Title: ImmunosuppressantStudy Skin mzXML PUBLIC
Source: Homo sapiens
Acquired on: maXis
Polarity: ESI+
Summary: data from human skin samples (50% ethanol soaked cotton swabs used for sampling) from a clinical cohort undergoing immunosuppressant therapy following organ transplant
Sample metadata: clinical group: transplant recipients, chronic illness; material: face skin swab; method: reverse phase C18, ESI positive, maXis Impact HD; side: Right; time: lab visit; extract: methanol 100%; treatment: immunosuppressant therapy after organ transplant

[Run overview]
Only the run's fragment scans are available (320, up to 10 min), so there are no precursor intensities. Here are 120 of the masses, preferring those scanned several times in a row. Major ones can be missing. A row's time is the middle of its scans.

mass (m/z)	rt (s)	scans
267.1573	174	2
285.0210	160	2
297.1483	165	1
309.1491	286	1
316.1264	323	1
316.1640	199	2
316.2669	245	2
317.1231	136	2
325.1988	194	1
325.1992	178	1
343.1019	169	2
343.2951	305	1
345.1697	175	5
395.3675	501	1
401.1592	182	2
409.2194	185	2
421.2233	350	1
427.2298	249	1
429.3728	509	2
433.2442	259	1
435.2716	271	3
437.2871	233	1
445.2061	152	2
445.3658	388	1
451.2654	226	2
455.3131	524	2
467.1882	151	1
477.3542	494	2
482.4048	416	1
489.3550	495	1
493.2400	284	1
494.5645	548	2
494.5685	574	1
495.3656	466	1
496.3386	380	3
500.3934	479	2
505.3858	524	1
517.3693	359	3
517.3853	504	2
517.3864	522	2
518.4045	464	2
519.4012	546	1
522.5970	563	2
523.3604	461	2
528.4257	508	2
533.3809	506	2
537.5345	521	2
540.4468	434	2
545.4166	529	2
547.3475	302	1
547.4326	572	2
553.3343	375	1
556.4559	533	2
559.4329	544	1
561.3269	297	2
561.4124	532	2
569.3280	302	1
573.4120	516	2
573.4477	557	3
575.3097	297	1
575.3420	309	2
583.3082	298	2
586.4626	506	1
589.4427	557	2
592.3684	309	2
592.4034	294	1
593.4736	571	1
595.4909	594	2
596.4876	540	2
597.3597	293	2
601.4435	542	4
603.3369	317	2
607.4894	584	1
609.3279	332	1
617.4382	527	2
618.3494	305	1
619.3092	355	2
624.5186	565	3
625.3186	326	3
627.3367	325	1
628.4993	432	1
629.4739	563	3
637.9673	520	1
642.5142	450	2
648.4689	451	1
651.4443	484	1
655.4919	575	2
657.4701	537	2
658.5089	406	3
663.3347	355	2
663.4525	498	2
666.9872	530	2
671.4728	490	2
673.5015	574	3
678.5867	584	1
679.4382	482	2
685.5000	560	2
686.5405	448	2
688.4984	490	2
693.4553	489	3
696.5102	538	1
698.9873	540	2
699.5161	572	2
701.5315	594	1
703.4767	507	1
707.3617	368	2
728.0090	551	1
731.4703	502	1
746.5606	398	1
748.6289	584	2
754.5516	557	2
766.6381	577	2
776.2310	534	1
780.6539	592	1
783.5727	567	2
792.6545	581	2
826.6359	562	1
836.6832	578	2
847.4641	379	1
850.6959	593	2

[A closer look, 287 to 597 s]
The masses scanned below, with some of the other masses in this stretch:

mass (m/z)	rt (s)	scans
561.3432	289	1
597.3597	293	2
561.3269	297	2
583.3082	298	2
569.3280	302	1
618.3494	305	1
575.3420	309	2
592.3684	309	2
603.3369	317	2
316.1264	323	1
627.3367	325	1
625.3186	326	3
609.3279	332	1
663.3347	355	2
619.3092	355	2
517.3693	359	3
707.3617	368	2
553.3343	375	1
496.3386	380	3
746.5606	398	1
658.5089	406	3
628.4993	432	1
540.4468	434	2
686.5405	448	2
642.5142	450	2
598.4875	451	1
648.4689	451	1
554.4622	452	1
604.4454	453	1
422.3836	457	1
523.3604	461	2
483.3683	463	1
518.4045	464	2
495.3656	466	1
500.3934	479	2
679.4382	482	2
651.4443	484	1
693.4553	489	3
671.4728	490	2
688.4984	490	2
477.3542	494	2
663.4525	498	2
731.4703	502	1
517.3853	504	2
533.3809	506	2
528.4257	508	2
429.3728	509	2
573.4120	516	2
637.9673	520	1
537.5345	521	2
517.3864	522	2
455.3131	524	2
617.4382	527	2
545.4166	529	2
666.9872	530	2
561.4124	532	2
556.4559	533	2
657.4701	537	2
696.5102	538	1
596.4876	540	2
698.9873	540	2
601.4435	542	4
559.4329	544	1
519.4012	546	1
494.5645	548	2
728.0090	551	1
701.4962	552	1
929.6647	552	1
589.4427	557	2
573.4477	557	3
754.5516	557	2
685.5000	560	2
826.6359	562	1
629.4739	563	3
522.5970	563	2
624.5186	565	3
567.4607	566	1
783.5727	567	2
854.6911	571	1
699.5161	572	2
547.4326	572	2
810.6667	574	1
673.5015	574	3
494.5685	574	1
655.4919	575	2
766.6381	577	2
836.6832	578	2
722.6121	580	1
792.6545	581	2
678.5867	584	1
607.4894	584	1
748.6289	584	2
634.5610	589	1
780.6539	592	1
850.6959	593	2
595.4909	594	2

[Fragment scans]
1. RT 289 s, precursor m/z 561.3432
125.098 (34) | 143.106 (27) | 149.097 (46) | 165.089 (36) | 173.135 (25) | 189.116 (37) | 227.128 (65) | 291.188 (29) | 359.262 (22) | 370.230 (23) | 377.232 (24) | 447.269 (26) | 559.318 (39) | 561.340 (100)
Low-mass fragments fit 149.097 C10H13O+. No formula scored well. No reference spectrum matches.

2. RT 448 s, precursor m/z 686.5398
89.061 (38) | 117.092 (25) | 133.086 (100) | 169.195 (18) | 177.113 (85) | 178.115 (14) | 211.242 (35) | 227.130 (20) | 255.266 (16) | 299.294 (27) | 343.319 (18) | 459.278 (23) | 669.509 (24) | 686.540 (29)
Ion C35H76NO11+, likely [M+NH4]+ of C35H72O11; structure open. (p = 0.77).
Chance of each structure for C35H72O11 [M+NH4]+:
- CCCCCCCCCCCCCCCOCCOCCOCCOCCOCCOCCOCCOCCOCCOCCO (45%)
- none of these (55%)

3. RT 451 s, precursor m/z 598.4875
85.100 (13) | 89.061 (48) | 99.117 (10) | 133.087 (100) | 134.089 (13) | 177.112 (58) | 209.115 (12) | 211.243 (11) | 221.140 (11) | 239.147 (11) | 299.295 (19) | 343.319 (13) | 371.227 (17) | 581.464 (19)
Mass differences fit NH3 to 581.464. Assigned ions: 581.464 C31H65O9+, 299.295 C19H39O2+. Ion C31H68NO9+, likely [M+NH4]+ of C31H64O9; structure open.

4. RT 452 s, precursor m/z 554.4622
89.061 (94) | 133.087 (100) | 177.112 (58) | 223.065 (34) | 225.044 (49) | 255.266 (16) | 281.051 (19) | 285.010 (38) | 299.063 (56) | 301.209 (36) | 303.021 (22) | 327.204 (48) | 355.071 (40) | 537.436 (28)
Mass differences fit NH3 to 537.436. No formula scored well. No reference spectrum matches.

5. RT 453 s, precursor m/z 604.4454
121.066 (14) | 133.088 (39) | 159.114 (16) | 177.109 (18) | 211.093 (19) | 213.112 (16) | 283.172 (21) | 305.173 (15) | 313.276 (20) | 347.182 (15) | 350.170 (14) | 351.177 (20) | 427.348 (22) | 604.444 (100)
Low-mass fragments fit 121.066 C8H9O+. No formula scored well. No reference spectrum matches.

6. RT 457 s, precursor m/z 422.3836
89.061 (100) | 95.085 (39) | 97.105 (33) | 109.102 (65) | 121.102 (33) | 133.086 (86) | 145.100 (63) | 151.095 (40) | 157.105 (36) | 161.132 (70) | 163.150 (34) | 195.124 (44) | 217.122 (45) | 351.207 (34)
Assigned product ions: 195.124 C8H19O5+, 161.132 C12H17+, 109.102 C8H13+. Tentative composition C23H52NO5+.

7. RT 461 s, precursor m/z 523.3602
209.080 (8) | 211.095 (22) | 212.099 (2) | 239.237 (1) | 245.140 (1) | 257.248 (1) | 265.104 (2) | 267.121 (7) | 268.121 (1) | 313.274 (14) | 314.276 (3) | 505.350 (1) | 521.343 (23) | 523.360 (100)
Peaks explained: 313.274 C19H37O3+, 211.095 C9H16NaO4+. Ion formula C28H52NaO7+; adduct and structure open. (p = 1.00) Class: Glycerolipids.

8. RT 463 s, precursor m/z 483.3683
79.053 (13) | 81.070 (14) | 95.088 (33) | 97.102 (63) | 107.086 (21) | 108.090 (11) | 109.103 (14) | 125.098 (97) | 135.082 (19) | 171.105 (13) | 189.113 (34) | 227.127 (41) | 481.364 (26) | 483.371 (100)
Tentative composition C28H51O6+. May be an in-source fragment.

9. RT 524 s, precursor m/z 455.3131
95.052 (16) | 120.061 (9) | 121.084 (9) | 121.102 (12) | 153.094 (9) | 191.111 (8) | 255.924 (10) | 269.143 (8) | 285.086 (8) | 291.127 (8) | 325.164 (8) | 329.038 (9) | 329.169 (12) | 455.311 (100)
Ion formula C27H44NaO4+; adduct and structure open. Another ion of the same compound would help confirm this.

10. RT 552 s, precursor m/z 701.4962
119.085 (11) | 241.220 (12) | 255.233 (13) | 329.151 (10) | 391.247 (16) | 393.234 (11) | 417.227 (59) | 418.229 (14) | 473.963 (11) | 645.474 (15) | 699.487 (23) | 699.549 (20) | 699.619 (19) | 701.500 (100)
No formula scored well. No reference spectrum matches.

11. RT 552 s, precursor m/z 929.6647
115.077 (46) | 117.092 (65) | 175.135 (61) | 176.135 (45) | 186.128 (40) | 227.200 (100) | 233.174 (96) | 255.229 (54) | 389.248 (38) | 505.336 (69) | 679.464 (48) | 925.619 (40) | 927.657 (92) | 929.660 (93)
Low-mass fragments fit 117.092 C6H13O2+. No formula scored well. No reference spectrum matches.

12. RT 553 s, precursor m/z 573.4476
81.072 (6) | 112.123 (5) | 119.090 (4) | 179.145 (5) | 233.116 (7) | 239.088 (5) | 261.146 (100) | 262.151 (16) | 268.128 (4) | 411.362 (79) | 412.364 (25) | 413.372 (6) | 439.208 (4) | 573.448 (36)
Tentative composition C36H61O5+. A better scan would help confirm this.

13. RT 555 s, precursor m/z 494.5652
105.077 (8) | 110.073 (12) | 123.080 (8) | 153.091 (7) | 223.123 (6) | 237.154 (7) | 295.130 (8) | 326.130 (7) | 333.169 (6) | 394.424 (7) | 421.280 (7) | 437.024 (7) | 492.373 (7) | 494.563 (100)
Tentative composition C34H72N+.

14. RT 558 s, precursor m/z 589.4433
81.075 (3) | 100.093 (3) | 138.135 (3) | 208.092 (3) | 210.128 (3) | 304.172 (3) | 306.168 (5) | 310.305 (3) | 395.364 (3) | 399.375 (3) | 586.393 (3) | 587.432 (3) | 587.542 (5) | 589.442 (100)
Tentative composition C36H61O6+. A better scan would help confirm this.

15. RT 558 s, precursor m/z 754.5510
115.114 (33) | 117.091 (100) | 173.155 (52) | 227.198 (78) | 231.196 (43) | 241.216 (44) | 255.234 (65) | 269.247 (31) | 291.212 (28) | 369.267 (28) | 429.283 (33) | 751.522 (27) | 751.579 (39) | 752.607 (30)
Low-mass fragments fit 117.091 C6H13O2+. No formula scored well. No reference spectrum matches.

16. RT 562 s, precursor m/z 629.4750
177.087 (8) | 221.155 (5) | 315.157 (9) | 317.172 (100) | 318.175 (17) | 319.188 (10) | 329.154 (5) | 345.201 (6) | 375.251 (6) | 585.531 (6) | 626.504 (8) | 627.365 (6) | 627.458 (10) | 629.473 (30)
Ion C37H66NaO6+, likely [M+Na]+ of C37H66O6; structure open. Another ion of the same compound would help confirm this. (p = 0.76)

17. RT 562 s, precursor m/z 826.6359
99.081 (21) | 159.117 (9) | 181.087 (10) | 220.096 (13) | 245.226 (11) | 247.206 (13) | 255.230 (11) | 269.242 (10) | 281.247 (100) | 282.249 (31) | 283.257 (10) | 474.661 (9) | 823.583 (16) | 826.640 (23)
Low-mass fragments fit 159.117 C12H15+, 99.081 C6H11O+. No formula scored well. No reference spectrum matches.

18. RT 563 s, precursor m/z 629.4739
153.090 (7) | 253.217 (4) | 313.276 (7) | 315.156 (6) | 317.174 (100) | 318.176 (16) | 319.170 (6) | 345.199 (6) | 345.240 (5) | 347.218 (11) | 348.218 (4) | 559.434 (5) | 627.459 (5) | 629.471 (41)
Tentative composition C37H66NaO6+. Another ion of the same compound would help confirm this. (p = 0.68)

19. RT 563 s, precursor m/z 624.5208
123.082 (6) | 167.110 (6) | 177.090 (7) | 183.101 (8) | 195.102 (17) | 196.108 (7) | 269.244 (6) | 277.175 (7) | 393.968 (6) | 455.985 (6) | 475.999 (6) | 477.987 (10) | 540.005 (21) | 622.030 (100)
Elutes with scan 16, and the two masses fit one molecule, C37H66O6, as [M+Na]+ there and [M+NH4]+ here. The ion is then C37H70NO6+.

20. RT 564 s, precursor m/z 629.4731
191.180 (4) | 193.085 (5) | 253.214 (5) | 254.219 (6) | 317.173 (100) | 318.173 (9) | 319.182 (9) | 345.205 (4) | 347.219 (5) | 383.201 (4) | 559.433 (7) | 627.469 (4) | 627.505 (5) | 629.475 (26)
Ion C37H66NaO6+, likely [M+Na]+ of C37H66O6; structure open. Another ion of the same compound would help confirm this. (p = 0.77)

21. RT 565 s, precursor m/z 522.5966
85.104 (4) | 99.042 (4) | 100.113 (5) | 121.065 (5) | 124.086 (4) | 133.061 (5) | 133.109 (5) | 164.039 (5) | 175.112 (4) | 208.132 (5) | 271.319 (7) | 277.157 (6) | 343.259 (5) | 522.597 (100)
Tentative composition C36H76N+.

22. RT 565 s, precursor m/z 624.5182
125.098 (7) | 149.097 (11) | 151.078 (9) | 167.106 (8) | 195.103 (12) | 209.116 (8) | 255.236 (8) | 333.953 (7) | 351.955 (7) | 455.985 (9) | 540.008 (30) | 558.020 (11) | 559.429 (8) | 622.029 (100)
Elutes with scan 16, and the two masses fit one molecule, C37H66O6, as [M+Na]+ there and [M+NH4]+ here. So this ion is probably C37H70NO6+.

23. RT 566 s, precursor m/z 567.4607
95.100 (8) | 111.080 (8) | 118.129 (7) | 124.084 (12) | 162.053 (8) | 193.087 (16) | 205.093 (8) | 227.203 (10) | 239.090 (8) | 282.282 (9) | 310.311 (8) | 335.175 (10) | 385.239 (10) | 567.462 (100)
Tentative composition C32H64NaO6+. Another ion of the same compound would help confirm this.

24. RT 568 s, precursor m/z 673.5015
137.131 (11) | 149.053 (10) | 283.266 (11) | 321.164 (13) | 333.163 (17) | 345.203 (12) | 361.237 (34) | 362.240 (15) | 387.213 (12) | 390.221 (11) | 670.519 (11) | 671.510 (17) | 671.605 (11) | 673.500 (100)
No formula scored well. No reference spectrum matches.

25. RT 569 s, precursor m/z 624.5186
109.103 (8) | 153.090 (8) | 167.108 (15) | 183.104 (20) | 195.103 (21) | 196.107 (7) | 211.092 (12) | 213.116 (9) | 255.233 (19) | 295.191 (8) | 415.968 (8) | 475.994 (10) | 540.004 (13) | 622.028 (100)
Appears at about the same time as scan 16, and together they fit one molecule, C37H66O6, as [M+Na]+ there and [M+NH4]+ here. That would make the ion C37H70NO6+.

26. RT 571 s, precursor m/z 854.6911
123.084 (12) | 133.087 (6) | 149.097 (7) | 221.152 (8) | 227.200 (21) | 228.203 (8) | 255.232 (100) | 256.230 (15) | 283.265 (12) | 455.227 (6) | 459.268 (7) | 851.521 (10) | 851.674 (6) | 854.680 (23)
Ion C46H96NO12+, likely [M+NH4]+ of C46H92O12; structure open. (p = 0.83). Class: Fatty Acyls. A better scan would help confirm this.
Chance of each structure for C46H92O12 [M+NH4]+:
- CCCCCCCCCCCCCC(=O)OCCOCCOCCOCCOCCOCCOCCOCCOCCOCCOCCCCCCCCCCCC (in silico) (12%)
- CCCCCCCCCCCCCCOCCOCCOCCOCCOCCOCCOCCOCCOCCOCCOC(=O)CCCCCCCCCCC (in silico) (5%)
- none of these (83%)

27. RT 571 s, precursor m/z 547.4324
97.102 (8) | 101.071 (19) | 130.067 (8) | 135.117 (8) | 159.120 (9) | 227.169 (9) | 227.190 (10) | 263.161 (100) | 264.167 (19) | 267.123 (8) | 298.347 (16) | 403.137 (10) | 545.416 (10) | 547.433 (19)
Low-mass fragments fit 135.117 C10H15+, 101.071 C4H9N2O+, 97.102 C7H13+. No formula scored well. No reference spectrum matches.

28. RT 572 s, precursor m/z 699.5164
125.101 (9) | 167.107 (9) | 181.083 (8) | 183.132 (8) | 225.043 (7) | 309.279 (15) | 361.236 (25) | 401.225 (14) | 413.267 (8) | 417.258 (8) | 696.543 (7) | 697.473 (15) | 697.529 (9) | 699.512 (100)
No formula scored well. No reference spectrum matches.

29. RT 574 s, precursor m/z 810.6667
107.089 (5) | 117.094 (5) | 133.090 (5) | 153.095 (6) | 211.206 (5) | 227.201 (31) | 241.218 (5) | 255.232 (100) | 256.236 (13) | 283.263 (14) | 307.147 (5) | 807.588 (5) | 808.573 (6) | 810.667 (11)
Tentative composition C44H92NO11+. This spectrum alone may not be enough to confirm it. (p = 0.56).
Chance of each structure for C44H88O11 [M+NH4]+:
- CCCCCCCCCCCCCC(=O)OCCOCCOCCOCCOCCOCCOCCOCCOCCOCCCCCCCCCCCC (in silico) (7%)
- CCCCCCCCCCCCCCOCCOCCOCCOCCOCCOCCOCCOCCOCCOC(=O)CCCCCCCCCCC (in silico) (3%)
- none of these (90%)

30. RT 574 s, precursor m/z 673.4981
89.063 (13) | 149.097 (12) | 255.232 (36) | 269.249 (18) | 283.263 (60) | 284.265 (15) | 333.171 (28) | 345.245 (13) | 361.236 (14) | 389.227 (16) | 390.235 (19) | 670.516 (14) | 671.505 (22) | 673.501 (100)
Low-mass fragments fit 149.097 C10H13O+. No formula scored well. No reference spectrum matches.

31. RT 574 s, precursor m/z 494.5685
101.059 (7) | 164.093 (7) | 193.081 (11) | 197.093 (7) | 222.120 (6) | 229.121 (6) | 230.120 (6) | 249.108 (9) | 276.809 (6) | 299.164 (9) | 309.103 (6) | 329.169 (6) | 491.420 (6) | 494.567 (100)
Tentative composition C34H72N+. A better scan would help confirm this.

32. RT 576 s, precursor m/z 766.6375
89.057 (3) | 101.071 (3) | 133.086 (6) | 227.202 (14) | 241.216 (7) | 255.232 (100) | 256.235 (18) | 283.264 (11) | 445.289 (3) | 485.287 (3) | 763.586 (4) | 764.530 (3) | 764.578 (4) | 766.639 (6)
Assigned product ions: 283.264 C18H35O2+, 255.232 C16H31O2+, 241.216 C15H29O2+, 227.202 C14H27O2+. Tentative composition C42H88NO10+. (p = 0.66).
Chance of each structure for C42H84O10 [M+NH4]+:
- CCCCCCCCCCCCCC(=O)OCCOCCOCCOCCOCCOCCOCCOCCOCCCCCCCCCCCC (in silico) (14%)
- CCCCCCCCCCCCCCOCCOCCOCCOCCOCCOCCOCCOCCOC(=O)CCCCCCCCCCC (in silico) (3%)
- none of these (83%)

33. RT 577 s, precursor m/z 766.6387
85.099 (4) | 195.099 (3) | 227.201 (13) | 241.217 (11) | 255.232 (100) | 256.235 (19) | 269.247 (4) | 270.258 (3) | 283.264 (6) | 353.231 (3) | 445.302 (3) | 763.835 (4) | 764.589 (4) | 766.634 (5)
Fragments: 255.232 C16H31O2+, 241.217 C15H29O2+, 227.201 C14H27O2+. Tentative composition C42H88NO10+. (p = 0.66).
Chance of each structure for C42H84O10 [M+NH4]+:
- CCCCCCCCCCCCCC(=O)OCCOCCOCCOCCOCCOCCOCCOCCOCCCCCCCCCCCC (in silico) (14%)
- CCCCCCCCCCCCCCOCCOCCOCCOCCOCCOCCOCCOCCOC(=O)CCCCCCCCCCC (in silico) (3%)
- none of these (83%)

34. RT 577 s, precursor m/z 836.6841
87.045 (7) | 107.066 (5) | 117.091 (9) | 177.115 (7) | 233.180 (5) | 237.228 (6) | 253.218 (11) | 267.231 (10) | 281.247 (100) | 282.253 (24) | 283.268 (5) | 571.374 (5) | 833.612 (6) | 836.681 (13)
Ion C46H94NO11+, likely [M+NH4]+ of C46H90O11; structure open. A better scan would help confirm this. (p = 0.81).
Chance of each structure for C46H90O11 [M+NH4]+:
- CCCCCCC=CCCCCCCCC(=O)OCCOCCOCCOCCOCCOCCOCCOCCOCCOCCCCCCCCCCCC (in silico) (13%)
- none of these (87%)

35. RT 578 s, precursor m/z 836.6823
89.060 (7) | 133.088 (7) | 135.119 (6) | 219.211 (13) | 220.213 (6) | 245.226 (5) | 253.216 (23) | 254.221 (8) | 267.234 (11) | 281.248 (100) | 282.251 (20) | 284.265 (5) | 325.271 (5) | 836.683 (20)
Peaks explained: 281.248 C18H33O2+, 253.216 C16H29O2+, 245.226 C18H29+, 219.211 C16H27+. Ion C46H94NO11+, likely [M+NH4]+ of C46H90O11; structure open. (p = 0.83).
Chance of each structure for C46H90O11 [M+NH4]+:
- CCCCCCC=CCCCCCCCC(=O)OCCOCCOCCOCCOCCOCCOCCOCCOCCOCCCCCCCCCCCC (in silico) (18%)
- none of these (82%)

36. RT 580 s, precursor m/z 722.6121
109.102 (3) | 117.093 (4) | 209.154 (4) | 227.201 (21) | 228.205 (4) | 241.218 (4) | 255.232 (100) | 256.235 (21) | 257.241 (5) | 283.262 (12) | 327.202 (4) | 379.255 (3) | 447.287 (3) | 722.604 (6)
Formula candidates: C40H84NO9+ 0.24; C47H80NO4+ 0.08. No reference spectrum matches.

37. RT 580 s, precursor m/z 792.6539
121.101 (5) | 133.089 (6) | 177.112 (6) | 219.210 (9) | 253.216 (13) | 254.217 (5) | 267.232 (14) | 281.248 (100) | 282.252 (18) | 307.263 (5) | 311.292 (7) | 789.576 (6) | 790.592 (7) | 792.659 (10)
Assigned product ions: 307.263 C20H35O2+, 281.248 C18H33O2+, 267.232 C17H31O2+, 253.216 C16H29O2+, 219.210 C16H27+, 121.101 C9H13+. Tentative composition C44H90NO10+. (p = 0.54).
Chance of each structure for C44H86O10 [M+NH4]+:
- CCCCCCC=CCCCCCCCC(=O)OCCOCCOCCOCCOCCOCCOCCOCCOCCCCCCCCCCCC (in silico) (19%)
- none of these (81%)

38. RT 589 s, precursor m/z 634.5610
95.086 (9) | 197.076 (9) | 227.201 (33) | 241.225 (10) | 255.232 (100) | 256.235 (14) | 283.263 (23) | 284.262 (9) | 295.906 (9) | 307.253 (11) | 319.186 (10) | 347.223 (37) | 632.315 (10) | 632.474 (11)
Low-mass fragments fit 95.086 C7H11+. No formula scored well. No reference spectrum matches.

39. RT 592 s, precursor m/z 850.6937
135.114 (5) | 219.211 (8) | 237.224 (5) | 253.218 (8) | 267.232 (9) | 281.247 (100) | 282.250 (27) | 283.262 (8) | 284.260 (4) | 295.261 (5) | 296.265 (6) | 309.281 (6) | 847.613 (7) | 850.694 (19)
Assigned product ions: 283.262 C18H35O2+, 281.247 C18H33O2+, 267.232 C17H31O2+, 219.211 C16H27+. Tentative composition C54H92NO6+.

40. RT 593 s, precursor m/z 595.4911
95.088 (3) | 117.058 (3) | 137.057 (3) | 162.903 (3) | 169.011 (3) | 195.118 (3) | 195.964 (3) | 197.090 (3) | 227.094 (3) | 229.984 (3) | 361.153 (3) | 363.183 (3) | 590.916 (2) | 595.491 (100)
Tentative composition C34H68NaO6+. Another ion of the same compound would help confirm this.

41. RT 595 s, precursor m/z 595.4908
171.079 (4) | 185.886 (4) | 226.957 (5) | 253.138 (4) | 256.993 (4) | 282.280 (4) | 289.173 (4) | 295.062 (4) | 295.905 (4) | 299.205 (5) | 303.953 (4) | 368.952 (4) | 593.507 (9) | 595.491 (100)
Tentative composition C34H68NaO6+. Another ion of the same compound would help confirm this.

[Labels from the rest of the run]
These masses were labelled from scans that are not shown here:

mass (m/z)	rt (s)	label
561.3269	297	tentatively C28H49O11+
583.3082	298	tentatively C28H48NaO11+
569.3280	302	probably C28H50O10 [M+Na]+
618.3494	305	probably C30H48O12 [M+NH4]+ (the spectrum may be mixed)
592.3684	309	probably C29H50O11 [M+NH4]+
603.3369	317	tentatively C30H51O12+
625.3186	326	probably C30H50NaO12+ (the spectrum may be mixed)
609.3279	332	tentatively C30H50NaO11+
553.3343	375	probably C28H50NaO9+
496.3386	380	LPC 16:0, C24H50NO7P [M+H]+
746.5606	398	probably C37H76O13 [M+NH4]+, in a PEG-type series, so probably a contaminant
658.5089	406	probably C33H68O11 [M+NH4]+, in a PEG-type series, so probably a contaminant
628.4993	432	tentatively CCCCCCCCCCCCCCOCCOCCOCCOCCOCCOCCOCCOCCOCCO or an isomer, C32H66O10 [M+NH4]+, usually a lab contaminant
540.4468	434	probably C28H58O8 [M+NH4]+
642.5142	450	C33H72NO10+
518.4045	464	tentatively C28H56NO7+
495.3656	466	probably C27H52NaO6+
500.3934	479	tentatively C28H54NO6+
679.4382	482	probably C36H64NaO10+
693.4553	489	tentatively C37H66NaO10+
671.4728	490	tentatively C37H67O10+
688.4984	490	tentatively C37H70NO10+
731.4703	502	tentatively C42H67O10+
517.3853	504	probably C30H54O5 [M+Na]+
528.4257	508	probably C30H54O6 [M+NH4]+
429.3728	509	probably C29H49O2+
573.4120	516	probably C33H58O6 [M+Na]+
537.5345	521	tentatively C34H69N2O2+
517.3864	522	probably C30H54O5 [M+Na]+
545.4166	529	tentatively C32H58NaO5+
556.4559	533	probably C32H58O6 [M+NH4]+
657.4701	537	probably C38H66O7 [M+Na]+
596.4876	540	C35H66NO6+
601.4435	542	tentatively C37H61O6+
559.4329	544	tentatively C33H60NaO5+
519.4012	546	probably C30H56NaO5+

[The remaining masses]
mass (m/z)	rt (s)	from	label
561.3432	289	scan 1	unknown
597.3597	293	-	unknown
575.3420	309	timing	probably [M+H]+ of the molecule that gives 592.3684 (C29H50O11)
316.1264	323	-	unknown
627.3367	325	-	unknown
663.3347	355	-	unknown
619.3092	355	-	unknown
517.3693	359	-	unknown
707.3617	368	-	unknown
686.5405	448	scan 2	probably C35H72O11 [M+NH4]+
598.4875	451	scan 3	probably C31H64O9 [M+NH4]+
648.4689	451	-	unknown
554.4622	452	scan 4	unknown
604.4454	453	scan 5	unknown
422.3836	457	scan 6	tentatively C23H52NO5+
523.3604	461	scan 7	C28H52NaO7+
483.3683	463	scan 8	tentatively C28H51O6+
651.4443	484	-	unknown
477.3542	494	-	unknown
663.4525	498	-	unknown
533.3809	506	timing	probably [M+Na]+ of the molecule that gives 528.4257 (C30H54O6)
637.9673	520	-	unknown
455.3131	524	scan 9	probably C27H44NaO4+
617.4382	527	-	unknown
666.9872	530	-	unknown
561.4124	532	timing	probably [M+Na]+ of the molecule that gives 556.4559 (C32H58O6)
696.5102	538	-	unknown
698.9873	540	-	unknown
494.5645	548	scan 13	tentatively C34H72N+
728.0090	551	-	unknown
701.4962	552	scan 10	unknown
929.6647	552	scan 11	unknown
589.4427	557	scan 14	tentatively C36H61O6+
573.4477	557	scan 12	tentatively C36H61O5+
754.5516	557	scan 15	unknown
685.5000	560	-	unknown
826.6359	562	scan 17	unknown
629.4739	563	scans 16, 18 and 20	probably C37H66O6 [M+Na]+
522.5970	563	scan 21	tentatively C36H76N+
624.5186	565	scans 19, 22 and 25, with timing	probably [M+NH4]+ of the molecule that gives 629.4739 (C37H66O6)
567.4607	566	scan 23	tentatively C32H64NaO6+
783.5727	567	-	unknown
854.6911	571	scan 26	probably C46H92O12 [M+NH4]+
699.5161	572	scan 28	unknown
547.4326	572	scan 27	unknown
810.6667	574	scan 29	tentatively C44H92NO11+
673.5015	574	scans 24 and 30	unknown
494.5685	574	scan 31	tentatively C34H72N+
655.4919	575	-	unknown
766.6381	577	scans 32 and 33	tentatively C42H88NO10+
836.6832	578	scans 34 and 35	probably C46H90O11 [M+NH4]+
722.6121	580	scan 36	unknown
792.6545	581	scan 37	tentatively C44H90NO10+
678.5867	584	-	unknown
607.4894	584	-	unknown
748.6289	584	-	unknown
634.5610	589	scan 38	unknown
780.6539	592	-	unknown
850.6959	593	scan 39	tentatively C54H92NO6+
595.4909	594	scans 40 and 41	tentatively C34H68NaO6+

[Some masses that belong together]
- At 309 s, 2 masses probably come from one molecule, C29H50O11: 592.3684 [M+NH4]+ and 575.3420 [M+H]+.
- At 508 s, 2 masses probably come from one molecule, C30H54O6: 528.4257 [M+NH4]+ and 533.3809 [M+Na]+.
- At 533 s, 2 masses probably come from one molecule, C32H58O6: 556.4559 [M+NH4]+ and 561.4124 [M+Na]+.
- At 563 s, 2 masses probably come from one molecule, C37H66O6: 629.4739 [M+Na]+ and 624.5186 [M+NH4]+.